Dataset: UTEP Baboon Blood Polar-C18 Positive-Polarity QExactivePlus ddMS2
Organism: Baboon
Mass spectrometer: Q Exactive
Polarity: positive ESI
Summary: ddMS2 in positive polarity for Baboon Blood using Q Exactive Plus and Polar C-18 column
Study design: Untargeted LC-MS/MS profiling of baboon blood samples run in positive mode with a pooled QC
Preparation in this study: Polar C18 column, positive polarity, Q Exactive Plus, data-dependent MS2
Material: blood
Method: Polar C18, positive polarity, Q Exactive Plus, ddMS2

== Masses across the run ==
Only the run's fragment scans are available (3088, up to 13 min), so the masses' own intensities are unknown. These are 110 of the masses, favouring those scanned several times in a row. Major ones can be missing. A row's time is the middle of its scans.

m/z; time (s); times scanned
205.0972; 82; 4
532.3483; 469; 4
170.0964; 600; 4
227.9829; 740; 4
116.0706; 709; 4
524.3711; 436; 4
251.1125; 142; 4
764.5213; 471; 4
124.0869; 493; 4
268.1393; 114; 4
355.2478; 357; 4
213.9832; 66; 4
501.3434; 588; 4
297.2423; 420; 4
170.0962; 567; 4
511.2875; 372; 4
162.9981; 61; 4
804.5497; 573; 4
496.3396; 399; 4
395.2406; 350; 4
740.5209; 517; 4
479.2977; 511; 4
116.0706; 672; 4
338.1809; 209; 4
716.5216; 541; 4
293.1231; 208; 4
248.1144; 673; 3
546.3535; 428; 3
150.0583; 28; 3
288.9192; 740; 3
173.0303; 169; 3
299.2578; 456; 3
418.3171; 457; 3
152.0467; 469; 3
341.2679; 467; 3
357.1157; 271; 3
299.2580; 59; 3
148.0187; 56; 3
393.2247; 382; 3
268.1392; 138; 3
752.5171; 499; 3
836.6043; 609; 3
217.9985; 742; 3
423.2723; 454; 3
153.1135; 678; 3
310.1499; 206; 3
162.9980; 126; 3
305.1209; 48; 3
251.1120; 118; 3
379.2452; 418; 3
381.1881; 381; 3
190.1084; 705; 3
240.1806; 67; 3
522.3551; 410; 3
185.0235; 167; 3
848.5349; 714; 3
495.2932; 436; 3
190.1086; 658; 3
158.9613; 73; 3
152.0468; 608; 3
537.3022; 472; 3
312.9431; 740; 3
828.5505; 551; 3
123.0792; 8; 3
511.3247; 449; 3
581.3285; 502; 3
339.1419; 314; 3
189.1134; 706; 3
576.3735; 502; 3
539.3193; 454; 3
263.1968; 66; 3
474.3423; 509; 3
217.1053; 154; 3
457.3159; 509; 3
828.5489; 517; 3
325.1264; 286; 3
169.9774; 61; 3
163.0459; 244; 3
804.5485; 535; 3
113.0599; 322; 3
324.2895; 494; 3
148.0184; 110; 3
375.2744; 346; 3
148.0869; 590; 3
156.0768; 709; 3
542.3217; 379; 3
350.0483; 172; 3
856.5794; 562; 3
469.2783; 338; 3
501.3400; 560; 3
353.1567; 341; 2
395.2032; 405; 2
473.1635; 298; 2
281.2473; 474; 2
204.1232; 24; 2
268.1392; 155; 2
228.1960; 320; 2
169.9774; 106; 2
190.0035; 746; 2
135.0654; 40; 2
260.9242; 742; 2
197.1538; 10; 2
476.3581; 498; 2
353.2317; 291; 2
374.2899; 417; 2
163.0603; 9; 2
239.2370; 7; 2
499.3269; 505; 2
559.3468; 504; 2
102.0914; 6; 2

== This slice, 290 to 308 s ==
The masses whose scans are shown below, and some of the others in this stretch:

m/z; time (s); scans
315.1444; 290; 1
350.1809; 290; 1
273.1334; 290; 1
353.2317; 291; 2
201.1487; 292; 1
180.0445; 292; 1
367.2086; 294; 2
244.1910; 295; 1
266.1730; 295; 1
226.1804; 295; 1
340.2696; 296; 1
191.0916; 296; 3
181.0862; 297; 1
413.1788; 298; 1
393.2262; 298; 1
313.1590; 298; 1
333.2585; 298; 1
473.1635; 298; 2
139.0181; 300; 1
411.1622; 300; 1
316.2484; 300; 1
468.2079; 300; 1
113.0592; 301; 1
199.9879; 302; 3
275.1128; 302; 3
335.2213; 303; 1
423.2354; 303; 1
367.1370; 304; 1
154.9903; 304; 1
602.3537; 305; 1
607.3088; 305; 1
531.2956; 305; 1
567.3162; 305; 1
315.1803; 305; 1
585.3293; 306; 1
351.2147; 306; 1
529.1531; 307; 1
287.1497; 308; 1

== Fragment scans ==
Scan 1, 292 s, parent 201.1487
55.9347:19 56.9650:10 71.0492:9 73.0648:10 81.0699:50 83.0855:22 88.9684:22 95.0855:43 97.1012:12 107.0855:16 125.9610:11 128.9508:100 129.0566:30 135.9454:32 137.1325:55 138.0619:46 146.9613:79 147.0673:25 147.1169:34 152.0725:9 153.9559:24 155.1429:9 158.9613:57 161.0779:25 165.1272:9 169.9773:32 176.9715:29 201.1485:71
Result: Ion formula probably C11H21O3+. This spectrum alone may not be enough to confirm it. Much of the strong signal is not assigned to this ion.

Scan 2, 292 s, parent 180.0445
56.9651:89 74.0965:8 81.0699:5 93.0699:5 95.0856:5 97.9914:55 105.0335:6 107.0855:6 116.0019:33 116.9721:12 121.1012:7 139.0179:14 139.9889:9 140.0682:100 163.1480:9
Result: No confident formula. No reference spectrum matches.

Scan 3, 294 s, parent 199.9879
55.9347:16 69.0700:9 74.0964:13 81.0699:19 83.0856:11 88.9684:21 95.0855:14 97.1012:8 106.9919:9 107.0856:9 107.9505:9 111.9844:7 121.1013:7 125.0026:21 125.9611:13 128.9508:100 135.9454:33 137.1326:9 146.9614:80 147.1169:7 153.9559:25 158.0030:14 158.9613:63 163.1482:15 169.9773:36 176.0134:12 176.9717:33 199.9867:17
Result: Reads as iron adduct ion (FeC5H8N2O3+). (p = 0.93)

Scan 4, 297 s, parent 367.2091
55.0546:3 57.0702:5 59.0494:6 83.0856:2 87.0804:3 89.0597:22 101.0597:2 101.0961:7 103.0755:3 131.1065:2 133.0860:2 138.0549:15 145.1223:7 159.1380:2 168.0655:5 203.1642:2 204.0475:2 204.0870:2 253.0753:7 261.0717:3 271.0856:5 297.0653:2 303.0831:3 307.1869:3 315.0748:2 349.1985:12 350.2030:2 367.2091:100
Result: Ion formula probably C18H32NaO6+. (p = 0.56).
Peaks: 367.2091: precursor; 349.1985: C18H30NaO5+ (H2O lost); 307.1869: C16H28NaO4+ (C2H4O2 lost); 203.1642: C11H23O3+; 159.1380: C9H19O2+; 145.1223: C8H17O2+; 133.0860: C6H13O3+; 131.1065: C7H15O2+; 103.0755: C5H11O2+; 101.0961: C6H13O+; 101.0597: C5H9O2+; 89.0597: C4H9O2+; 87.0804: C5H11O+; 83.0856: C6H11+; 59.0494: C3H7O+; 57.0702: C4H9+; 55.0546: C4H7+

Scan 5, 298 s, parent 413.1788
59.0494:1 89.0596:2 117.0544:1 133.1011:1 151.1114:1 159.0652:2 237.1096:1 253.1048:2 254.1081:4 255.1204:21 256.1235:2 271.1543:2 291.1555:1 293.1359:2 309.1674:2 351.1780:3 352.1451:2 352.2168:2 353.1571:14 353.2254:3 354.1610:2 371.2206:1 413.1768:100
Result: Neutral losses: C2H4O2 to 353.1571. Fragments with one fitting formula: 133.1011 C10H13+, 89.0596 C4H9O2+, 59.0494 C3H7O+. No confident formula. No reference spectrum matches.

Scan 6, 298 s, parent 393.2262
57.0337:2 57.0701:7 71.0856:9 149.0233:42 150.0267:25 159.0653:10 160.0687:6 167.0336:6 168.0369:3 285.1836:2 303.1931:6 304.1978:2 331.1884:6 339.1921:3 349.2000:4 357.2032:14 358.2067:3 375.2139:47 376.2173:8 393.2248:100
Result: C20H34NaO6+; most likely C20H34O6 as [M+Na]+. No structure assigned. (p = 0.89).
Peaks: 393.2248: precursor; 375.2139: C20H32NaO5+ (H2O lost); 331.1884: C18H28NaO4+ (C2H6O2 lost); 303.1931: C17H28NaO3+ (C3H6O3 lost); 285.1836: C17H26NaO2+; 167.0336: C8H7O4+; 159.0653: C7H11O4+; 149.0233: C8H5O3+; 71.0856: C5H11+; 57.0701: C4H9+; 57.0337: C3H5O+

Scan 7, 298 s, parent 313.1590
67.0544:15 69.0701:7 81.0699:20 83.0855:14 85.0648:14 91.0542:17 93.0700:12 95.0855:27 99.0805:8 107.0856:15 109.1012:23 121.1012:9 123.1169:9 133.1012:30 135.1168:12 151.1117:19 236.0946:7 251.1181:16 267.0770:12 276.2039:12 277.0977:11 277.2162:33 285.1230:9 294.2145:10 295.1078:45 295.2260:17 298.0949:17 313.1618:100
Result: Fragments with one fitting formula: 151.1117 C10H15O+, 135.1168 C10H15+, 133.1012 C10H13+, 123.1169 C9H15+, 121.1012 C9H13+, 109.1012 C8H13+, 107.0856 C8H11+, 99.0805 C6H11O+, 95.0855 C7H11+, 93.0700 C7H9+, 91.0542 C7H7+, 85.0648 C5H9O+, 83.0855 C6H11+, 81.0699 C6H9+, 69.0701 C5H9+, 67.0544 C5H7+. No confident formula. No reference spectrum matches.

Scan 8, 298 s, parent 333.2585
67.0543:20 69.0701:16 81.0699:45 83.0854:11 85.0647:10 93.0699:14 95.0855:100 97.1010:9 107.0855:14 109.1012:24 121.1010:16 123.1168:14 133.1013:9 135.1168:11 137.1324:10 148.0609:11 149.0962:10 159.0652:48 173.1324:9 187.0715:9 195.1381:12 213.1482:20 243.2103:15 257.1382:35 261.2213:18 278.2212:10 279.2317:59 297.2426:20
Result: Fragments with one fitting formula: 173.1324 C13H17+, 137.1324 C10H17+, 135.1168 C10H15+, 133.1013 C10H13+, 123.1168 C9H15+, 121.1010 C9H13+, 109.1012 C8H13+, 107.0855 C8H11+, 97.1010 C7H13+, 95.0855 C7H11+, 93.0699 C7H9+, 85.0647 C5H9O+, 83.0854 C6H11+, 81.0699 C6H9+, 69.0701 C5H9+, 67.0543 C5H7+. No confident formula. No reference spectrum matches.

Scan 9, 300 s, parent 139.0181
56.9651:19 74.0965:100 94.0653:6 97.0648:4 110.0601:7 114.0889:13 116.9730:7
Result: No confident formula. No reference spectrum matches.

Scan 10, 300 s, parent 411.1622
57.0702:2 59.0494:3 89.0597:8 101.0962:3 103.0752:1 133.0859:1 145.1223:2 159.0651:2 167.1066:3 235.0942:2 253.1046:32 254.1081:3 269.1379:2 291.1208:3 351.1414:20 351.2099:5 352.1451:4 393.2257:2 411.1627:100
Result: Neutral losses: C2H4O2 to 351.1414. Fragments with one fitting formula: 145.1223 C8H17O2+, 101.0962 C6H13O+, 89.0597 C4H9O2+, 59.0494 C3H7O+, 57.0702 C4H9+. Candidate ion formulas, none certain: C18H28NaO9+, score 0.23. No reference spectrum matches.

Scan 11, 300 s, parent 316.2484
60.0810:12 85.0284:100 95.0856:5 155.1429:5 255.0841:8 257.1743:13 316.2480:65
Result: C17H33NO4, seen as [M+H]+: CAR 10:0. Belongs to acylcarnitine.
Peaks: 316.2480: precursor; 257.1743: C14H25O4+ (C3H9N lost); 155.1429: C10H19O+; 95.0856: C7H11+; 85.0284: C4H5O2+; 60.0810: C3H10N+

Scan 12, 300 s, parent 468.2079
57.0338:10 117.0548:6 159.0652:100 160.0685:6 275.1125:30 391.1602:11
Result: C19H34NO12+; most likely C19H30O12 as [M+NH4]+. No structure assigned. Another ion of the same compound would help confirm this. (p = 0.81).
Peaks: 391.1602: C17H27O10+ (C2H7NO2 lost); 275.1125: C12H19O7+; 159.0652: C7H11O4+; 117.0548: C5H9O3+; 57.0338: C3H5O+

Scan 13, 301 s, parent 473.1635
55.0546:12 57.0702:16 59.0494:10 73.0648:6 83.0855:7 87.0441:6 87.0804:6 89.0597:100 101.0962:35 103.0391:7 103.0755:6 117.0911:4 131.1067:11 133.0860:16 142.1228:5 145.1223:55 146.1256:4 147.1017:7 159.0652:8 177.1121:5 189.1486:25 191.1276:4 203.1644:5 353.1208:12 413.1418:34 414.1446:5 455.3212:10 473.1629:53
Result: Appears at about the same time as scan 12, and the two masses fit one molecule, C19H30O12, as [M+NH4]+ there and [M+Na]+ here. The ion is then C19H30NaO12+.
Peaks: 473.1629: precursor; 413.1418: C17H26NaO10+ (C2H4O2 lost); 353.1208: C15H22NaO8+; 203.1644: C11H23O3+; 191.1276: C9H19O4+; 189.1486: C10H21O3+; 177.1121: C8H17O4+; 159.0652: C7H11O4+; 147.1017: C7H15O3+; 145.1223: C8H17O2+; 133.0860: C6H13O3+; 131.1067: C7H15O2+; 117.0911: C6H13O2+; 103.0755: C5H11O2+; 103.0391: C4H7O3+; 101.0962: C6H13O+; 89.0597: C4H9O2+; 87.0804: C5H11O+; 87.0441: C4H7O2+; 83.0855: C6H11+; 73.0648: C4H9O+; 59.0494: C3H7O+; 57.0702: C4H9+; 55.0546: C4H7+
Chance of each structure for C19H30O12 [M+Na]+: CC(=O)OCC(COC(C)=O)OCC(COC(COC(C)=O)COC(C)=O)OC(C)=O (0.18); CC(=O)OCC(COCC(COC(C)=O)OC(COC(C)=O)COC(C)=O)OC(C)=O (0.09); CC(=O)OCC(COCC(COCC(COC(C)=O)OC(C)=O)OC(C)=O)OC(C)=O (in silico) (0.03); not listed (0.70)

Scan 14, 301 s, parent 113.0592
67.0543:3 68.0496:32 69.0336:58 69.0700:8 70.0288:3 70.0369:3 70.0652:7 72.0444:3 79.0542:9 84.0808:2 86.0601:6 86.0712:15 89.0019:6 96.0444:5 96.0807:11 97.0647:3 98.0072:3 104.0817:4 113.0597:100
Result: Neutral losses: CO2 to 69.0700. Fragments with one fitting formula: 97.0647 C6H9O+, 79.0542 C6H7+, 69.0700 C5H9+, 69.0336 C4H5O+, 68.0496 C4H6N+. No confident formula. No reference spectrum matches.

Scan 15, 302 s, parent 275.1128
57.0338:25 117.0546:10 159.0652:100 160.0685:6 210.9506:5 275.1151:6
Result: Ion formula probably C12H19O7+. A better scan would help confirm this. (p = 0.66).
Peaks: 275.1151: precursor; 159.0652: C7H11O4+; 117.0546: C5H9O3+; 57.0338: C3H5O+
Chance of each structure for C12H18O7 [M+H]+: 2,3-diacetyloxypropyl 4-oxopentanoate, CC(=O)CCC(=O)OCC(COC(C)=O)OC(C)=O (0.16); CC(=O)CCC(=O)OC(COC(C)=O)COC(C)=O (in silico) (0.06); not listed (0.78)

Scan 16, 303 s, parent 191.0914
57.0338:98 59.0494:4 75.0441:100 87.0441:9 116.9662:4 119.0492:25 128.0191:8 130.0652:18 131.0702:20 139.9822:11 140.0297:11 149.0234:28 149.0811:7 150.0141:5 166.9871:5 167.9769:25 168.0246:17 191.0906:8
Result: C8H15O5+; most likely C8H14O5 as [M+H]+. No structure assigned. (p = 0.78).
Peaks: 191.0906: precursor; 149.0811: C6H13O4+ (C2H2O lost); 131.0702: C6H11O3+ (C2H4O2 lost); 119.0492: C8H7O+; 87.0441: C4H7O2+; 75.0441: C3H7O2+; 59.0494: C3H7O+; 57.0338: C3H5O+

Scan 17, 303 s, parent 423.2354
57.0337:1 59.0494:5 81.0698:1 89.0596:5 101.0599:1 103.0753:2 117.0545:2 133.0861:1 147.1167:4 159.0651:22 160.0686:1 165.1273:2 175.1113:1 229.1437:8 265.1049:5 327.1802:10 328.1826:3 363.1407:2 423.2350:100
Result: Ion formula probably C21H36NaO7+. This spectrum alone may not be enough to confirm it. (p = 0.63).
Peaks: 423.2350: precursor; 327.1802: C17H27O6+ (C4H9NaO lost); 265.1049: C12H18NaO5+; 229.1437: C12H21O4+; 175.1113: C12H15O+; 165.1273: C11H17O+; 159.0651: C7H11O4+; 147.1167: C11H15+; 133.0861: C6H13O3+; 117.0545: C5H9O3+; 103.0753: C5H11O2+; 101.0599: C5H9O2+; 89.0596: C4H9O2+; 81.0698: C6H9+; 59.0494: C3H7O+; 57.0337: C3H5O+

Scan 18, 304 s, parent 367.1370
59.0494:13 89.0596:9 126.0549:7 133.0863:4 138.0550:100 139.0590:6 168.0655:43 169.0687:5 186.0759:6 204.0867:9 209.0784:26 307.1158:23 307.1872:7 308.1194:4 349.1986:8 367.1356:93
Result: Neutral losses: C2H4O2 to 307.1158. Fragments with one fitting formula: 168.0655 C8H10NO3+, 138.0550 C7H8NO2+, 126.0549 C6H8NO2+, 89.0596 C4H9O2+, 59.0494 C3H7O+. No confident formula. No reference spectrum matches.

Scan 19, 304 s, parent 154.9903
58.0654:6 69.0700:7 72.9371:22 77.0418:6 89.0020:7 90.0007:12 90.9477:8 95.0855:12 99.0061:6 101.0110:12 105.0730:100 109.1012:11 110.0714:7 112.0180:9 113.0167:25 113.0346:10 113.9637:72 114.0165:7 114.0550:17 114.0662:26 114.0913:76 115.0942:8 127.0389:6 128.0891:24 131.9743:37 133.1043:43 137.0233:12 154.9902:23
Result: No confident formula. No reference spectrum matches.

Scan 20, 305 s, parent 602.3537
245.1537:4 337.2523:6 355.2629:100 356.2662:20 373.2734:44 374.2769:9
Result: The ion is C30H52NO11+. Much of the strong signal is not assigned to this ion.

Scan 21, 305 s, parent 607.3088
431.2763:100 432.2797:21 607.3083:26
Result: C30H48NaO11+; most likely C30H48O11 as [M+Na]+. No structure assigned. (p = 0.98). Likely class: Steroids and steroid derivatives.
Peaks: 607.3083: precursor; 431.2763: C24H40NaO5+
Chance of each structure for C30H48O11 [M+Na]+: choloyl-24-O-(beta-glucuronate), CC(CCC(=O)OC1OC(C(=O)O)C(O)C(O)C1O)C1CCC2C3C(O)CC4CC(O)CCC4(C)C3CC(O)C12C (0.07); Cholic acid glucuronide, CC(CCC(=O)O)C1CCC2C3C(O)CC4CC(OC5OC(C(=O)O)C(O)C(O)C5O)CCC4(C)C3CC(O)C12C (0.04); not listed (0.89)

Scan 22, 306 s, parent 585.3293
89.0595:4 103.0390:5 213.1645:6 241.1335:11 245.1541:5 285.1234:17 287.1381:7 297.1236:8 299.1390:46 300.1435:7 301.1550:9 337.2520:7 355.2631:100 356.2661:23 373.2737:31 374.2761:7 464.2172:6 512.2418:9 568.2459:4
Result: [M+H]+ of C30H48O11; a weak lead is Cholic acid glucuronide, CC(CCC(=O)O)C1CCC2C3C(O)CC4CC(OC5OC(C(=O)O)C(O)C(O)C5O)CCC4(C)C3CC(O)C12C or something close to it. A better scan would help confirm this. (p = 0.64).
Peaks: 373.2737: C24H37O3+; 355.2631: C24H35O2+; 245.1541: C16H21O2+; 213.1645: C16H21+; 103.0390: C4H7O3+; 89.0595: C4H9O2+

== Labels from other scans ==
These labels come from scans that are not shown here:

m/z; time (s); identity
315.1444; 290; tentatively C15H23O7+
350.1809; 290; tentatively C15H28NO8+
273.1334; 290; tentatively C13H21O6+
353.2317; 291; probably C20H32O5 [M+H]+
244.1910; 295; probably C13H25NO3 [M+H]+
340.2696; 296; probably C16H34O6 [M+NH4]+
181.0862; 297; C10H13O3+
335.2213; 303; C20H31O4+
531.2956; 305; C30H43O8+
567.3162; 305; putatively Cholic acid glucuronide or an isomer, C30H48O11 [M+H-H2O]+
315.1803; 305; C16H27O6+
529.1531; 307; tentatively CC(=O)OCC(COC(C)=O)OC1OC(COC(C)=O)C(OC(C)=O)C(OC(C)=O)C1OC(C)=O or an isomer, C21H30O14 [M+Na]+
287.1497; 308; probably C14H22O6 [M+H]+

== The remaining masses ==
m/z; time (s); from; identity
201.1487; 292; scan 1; tentatively C11H21O3+ (the spectrum may be mixed)
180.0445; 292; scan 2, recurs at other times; unlabelled (perhaps background, or a peak's tail)
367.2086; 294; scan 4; tentatively C18H32NaO6+
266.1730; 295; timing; probably [M+Na]+ of the molecule that gives 244.1910 (C13H25NO3)
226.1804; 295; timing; probably [M+H-H2O]+ of the molecule that gives 244.1910 (C13H25NO3)
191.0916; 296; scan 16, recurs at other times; probably C8H14O5 [M+H]+ (perhaps background, or a peak's tail)
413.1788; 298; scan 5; unlabelled
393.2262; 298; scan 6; probably C20H34O6 [M+Na]+
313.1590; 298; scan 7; unlabelled
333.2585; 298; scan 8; unlabelled
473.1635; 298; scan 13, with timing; probably [M+Na]+ of the molecule that gives 468.2079 (C19H30O12)
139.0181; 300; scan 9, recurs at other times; unlabelled (perhaps background, or a peak's tail)
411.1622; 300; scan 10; unlabelled
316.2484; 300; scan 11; putatively CAR 10:0, C17H33NO4 [M+H]+
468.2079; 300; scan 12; probably C19H30O12 [M+NH4]+
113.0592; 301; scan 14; unlabelled
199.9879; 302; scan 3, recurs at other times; probably an iron adduct ion (perhaps background, or a peak's tail)
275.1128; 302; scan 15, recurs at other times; tentatively C12H19O7+ (perhaps background, or a peak's tail)
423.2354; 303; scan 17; tentatively C21H36NaO7+
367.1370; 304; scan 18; unlabelled
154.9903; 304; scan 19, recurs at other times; unlabelled (perhaps background, or a peak's tail)
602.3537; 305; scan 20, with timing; probably [M+NH4]+ of the molecule that gives 585.3293 (tentatively Cholic acid glucuronide or an isomer)
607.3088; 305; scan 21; probably C30H48O11 [M+Na]+
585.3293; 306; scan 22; tentatively Cholic acid glucuronide or an isomer, C30H48O11 [M+H]+
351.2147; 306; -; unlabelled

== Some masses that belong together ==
- At 295 s, 3 masses probably come from one molecule, C13H25NO3: 244.1910 [M+H]+, 266.1730 [M+Na]+ and 226.1804 [M+H-H2O]+.
- At 300 s, 2 masses probably come from one molecule, C19H30O12: 468.2079 [M+NH4]+ and 473.1635 [M+Na]+.
- At 306 s, 2 masses probably come from one molecule, tentatively Cholic acid glucuronide or an isomer (C30H48O11): 585.3293 [M+H]+ and 602.3537 [M+NH4]+.